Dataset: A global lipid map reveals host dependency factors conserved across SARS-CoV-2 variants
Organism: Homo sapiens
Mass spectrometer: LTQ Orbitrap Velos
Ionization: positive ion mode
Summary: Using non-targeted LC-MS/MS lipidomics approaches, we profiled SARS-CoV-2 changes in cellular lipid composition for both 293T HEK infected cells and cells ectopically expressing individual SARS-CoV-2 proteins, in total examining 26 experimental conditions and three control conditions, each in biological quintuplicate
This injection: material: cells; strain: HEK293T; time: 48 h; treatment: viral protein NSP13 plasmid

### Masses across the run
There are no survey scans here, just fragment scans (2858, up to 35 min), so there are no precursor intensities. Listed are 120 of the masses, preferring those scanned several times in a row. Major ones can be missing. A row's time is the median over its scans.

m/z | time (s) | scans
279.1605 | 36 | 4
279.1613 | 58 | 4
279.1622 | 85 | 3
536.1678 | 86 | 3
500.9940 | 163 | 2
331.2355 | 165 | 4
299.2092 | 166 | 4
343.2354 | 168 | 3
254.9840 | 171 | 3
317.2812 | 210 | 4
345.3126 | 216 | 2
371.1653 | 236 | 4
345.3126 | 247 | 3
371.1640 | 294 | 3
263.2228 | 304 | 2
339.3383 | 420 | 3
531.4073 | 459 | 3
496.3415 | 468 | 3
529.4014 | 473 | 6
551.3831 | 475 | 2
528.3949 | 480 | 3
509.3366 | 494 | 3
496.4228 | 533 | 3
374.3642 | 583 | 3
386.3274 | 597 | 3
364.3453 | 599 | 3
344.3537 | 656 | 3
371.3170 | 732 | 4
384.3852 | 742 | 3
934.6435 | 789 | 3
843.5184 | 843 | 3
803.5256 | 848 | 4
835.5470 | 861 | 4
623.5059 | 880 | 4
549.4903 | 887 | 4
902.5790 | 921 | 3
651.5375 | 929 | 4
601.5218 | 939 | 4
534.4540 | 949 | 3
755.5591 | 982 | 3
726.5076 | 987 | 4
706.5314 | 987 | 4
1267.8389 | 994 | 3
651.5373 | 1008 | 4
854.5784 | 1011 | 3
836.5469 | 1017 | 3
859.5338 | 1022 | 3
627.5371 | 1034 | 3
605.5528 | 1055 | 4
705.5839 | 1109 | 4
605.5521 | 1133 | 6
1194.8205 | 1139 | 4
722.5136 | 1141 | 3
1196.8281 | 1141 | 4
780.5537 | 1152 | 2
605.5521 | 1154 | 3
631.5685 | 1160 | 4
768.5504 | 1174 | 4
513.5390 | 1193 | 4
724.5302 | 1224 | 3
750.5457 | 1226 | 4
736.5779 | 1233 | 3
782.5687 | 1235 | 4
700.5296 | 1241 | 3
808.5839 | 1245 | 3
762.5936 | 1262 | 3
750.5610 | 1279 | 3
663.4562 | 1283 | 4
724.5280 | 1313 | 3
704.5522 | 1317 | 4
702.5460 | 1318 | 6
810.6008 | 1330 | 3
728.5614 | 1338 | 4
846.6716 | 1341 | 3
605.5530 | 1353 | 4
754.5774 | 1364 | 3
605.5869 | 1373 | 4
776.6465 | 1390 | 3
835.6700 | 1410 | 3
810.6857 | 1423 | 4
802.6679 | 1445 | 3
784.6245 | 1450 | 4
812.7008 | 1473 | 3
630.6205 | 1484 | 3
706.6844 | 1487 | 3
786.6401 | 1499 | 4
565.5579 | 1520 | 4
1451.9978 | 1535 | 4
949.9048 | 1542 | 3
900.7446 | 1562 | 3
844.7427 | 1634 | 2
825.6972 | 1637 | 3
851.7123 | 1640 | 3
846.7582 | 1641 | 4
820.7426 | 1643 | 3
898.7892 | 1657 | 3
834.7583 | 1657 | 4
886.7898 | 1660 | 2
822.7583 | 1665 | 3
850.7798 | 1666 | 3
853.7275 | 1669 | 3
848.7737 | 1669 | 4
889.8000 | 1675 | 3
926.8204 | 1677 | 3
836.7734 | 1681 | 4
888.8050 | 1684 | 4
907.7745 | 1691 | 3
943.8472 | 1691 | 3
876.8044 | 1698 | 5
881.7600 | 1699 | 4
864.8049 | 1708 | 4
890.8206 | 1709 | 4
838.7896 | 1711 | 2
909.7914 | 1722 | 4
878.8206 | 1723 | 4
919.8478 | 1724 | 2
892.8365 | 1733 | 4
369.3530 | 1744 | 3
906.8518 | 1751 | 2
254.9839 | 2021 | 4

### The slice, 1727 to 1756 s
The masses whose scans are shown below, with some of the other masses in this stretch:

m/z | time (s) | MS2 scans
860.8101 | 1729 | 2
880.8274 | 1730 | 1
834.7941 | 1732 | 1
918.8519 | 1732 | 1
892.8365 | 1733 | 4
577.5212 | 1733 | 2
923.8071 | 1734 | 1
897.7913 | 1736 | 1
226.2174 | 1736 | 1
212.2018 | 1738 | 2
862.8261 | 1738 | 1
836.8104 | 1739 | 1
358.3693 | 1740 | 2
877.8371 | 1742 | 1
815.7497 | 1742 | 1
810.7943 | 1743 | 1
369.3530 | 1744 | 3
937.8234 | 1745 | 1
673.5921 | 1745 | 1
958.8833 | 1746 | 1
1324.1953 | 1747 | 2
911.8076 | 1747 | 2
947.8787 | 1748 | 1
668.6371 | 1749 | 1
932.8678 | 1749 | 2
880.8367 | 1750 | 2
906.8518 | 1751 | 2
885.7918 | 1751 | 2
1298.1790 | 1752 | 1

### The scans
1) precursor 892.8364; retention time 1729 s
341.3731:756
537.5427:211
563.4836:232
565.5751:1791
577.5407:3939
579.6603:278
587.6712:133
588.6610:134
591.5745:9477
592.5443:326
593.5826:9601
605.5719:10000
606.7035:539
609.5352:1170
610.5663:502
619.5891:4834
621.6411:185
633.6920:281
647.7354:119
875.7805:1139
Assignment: Ion formula C56H110NO6+; adduct and structure open. A better scan would help confirm this.

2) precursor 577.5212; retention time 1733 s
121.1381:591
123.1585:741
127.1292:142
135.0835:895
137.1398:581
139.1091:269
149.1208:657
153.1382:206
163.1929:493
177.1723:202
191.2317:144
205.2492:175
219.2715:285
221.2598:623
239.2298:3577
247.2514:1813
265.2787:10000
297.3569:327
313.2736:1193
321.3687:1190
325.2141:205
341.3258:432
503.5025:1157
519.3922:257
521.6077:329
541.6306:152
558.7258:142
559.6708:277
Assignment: Best ion formula, uncertain: C37H69O4+. Some main peaks are unassigned, so the spectrum may be mixed.

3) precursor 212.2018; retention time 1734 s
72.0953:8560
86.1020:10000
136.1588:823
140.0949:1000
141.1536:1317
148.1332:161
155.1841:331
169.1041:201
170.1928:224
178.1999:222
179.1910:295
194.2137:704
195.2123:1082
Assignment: Best ion formula, uncertain: C13H26NO+. A better scan would help confirm this. Some main peaks are unassigned, so the spectrum may be mixed.

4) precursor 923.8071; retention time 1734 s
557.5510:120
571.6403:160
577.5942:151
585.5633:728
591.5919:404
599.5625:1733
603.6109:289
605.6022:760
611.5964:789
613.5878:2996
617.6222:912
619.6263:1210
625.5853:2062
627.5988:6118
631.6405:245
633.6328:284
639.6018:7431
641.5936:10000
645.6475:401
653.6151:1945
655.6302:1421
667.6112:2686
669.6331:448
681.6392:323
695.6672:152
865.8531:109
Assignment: Ion formula C58H108NaO6+; adduct and structure open. This ion alone may not settle the call.

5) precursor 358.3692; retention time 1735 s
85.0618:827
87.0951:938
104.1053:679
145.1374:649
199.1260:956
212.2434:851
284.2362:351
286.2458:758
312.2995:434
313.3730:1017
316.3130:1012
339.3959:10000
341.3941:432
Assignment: Best ion formula, uncertain: C22H48NO2+.

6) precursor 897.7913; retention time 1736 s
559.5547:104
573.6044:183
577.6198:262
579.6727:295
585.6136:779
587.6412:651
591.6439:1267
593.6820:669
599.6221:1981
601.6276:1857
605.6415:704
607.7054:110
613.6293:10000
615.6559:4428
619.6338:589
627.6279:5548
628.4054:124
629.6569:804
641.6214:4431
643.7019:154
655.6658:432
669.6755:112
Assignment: Best ion formula, uncertain: C56H106NaO6+. This ion alone may not settle the call.

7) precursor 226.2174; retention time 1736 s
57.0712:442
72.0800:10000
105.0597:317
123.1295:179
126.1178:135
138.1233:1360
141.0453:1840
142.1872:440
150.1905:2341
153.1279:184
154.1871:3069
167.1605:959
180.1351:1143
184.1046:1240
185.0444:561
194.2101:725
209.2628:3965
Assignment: Best ion formula, uncertain: C14H28NO+. A better scan would help confirm this. Some main peaks are unassigned, so the spectrum may be mixed.

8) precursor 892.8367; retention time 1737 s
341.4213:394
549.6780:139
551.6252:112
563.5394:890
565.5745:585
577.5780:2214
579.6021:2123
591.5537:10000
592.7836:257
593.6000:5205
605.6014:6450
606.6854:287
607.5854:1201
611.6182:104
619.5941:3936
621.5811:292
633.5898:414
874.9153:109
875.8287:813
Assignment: Ion formula C56H110NO6+; adduct and structure open. A better scan would help confirm this.

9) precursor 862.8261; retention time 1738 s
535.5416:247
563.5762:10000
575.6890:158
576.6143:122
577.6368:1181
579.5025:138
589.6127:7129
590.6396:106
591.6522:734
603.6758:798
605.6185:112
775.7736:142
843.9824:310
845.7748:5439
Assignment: Best ion formula, uncertain: C55H108NO5+.

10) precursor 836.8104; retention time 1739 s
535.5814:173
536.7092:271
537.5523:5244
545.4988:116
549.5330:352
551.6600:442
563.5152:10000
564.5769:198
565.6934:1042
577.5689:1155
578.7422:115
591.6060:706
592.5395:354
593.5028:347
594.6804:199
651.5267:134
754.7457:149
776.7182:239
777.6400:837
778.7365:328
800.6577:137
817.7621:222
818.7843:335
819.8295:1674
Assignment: Ion formula C53H106NO5+; adduct and structure open. A better scan would help confirm this. Some main peaks are unassigned, so the spectrum may be mixed.

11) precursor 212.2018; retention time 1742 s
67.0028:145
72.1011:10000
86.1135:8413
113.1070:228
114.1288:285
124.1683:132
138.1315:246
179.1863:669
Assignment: Best ion formula, uncertain: C13H26NO+. Some main peaks are unassigned, so the spectrum may be mixed.

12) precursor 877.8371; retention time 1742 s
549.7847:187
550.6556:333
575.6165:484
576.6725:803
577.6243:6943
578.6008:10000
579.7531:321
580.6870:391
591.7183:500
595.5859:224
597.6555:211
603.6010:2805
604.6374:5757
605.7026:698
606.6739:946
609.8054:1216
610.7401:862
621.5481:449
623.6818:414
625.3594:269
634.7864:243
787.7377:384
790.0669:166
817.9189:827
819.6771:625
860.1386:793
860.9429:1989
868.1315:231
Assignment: Best ion formula, uncertain: C55H109N2O5+. A better scan would help confirm this.

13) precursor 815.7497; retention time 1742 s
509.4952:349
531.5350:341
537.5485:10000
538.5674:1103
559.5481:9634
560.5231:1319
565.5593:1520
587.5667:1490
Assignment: Best ion formula, uncertain: C51H100NaO5+. This ion alone may not settle the call.

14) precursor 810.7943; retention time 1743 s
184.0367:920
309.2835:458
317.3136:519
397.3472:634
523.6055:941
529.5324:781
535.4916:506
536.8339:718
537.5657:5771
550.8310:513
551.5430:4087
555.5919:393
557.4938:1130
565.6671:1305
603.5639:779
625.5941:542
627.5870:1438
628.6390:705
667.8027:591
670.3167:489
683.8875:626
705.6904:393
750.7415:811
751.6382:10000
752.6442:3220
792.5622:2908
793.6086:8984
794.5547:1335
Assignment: Best ion formula, uncertain: C51H104NO5+. Some main peaks are unassigned, so the spectrum may be mixed.

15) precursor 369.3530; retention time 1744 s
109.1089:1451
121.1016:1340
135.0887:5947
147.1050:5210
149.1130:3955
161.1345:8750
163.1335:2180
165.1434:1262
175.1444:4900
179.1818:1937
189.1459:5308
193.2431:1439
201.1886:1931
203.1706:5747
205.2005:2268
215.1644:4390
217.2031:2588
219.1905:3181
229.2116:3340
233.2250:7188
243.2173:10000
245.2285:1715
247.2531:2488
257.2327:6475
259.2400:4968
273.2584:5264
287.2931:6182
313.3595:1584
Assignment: Best ion formula, uncertain: C27H45+. A better scan would help confirm this. Some main peaks are unassigned, so the spectrum may be mixed.

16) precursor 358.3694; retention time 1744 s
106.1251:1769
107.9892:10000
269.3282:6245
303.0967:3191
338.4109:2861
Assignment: Ion formula C22H48NO2+; adduct and structure open. Some main peaks are unassigned, so the spectrum may be mixed.

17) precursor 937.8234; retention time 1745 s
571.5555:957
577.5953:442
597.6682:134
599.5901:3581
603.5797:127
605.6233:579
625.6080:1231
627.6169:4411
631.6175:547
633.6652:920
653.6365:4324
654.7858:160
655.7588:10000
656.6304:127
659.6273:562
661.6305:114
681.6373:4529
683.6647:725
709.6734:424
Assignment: Best ion formula, uncertain: C61H109O6+. A better scan would help confirm this.

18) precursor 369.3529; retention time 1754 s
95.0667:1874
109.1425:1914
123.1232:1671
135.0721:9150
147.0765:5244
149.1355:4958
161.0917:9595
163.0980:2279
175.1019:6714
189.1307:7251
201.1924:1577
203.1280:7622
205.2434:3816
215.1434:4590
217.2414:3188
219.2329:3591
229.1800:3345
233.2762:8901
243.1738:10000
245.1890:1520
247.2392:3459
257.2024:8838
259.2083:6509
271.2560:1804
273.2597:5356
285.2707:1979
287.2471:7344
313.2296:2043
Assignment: Ion formula C27H45+; adduct and structure open. A better scan would help confirm this. Some main peaks are unassigned, so the spectrum may be mixed.

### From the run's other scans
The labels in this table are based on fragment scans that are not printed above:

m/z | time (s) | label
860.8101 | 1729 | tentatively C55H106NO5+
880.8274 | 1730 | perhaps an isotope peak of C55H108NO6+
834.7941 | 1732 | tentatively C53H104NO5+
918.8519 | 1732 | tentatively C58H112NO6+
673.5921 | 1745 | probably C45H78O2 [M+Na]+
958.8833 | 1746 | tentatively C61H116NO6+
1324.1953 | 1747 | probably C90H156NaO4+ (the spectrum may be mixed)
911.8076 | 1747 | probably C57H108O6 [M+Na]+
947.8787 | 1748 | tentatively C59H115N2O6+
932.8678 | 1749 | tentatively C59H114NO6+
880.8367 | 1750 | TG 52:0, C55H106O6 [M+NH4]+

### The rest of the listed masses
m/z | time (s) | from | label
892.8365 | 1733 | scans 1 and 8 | probably C56H110NO6+
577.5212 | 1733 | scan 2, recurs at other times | tentatively C37H69O4+ (the spectrum may be mixed) (perhaps background, or a peak's tail)
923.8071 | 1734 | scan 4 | probably C58H108NaO6+
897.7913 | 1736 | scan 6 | tentatively C56H106NaO6+
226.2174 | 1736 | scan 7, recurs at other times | tentatively C14H28NO+ (the spectrum may be mixed) (perhaps background, or a peak's tail)
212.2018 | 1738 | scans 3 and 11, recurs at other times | tentatively C13H26NO+ (the spectrum may be mixed) (perhaps background, or a peak's tail)
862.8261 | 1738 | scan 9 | tentatively C55H108NO5+
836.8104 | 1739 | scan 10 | probably C53H106NO5+ (the spectrum may be mixed)
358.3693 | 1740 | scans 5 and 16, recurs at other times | tentatively C22H48NO2+ (perhaps background, or a peak's tail)
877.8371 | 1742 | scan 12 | tentatively C55H109N2O5+
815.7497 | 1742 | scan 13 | tentatively C51H100NaO5+
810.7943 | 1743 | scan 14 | tentatively C51H104NO5+ (the spectrum may be mixed)
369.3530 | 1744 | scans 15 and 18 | tentatively C27H45+ (the spectrum may be mixed)
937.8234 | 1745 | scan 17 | tentatively C61H109O6+
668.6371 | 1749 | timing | probably [M+NH4]+ of the molecule that gives 673.5921 (C45H78O2)
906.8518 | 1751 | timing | probably [M+NH4]+ of the molecule that gives 911.8076 (C57H108O6)
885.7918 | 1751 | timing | probably [M+Na]+ of the molecule that gives 880.8367 (TG 52:0)
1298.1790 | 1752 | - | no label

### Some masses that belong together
- At 1745 s, 2 masses probably come from one molecule, C45H78O2: 673.5921 [M+Na]+ and 668.6371 [M+NH4]+.
- At 1747 s, 2 masses probably come from one molecule, C57H108O6: 911.8076 [M+Na]+ and 906.8518 [M+NH4]+.
- At 1750 s, 2 masses probably come from one molecule, TG 52:0 (C55H106O6): 880.8367 [M+NH4]+ and 885.7918 [M+Na]+.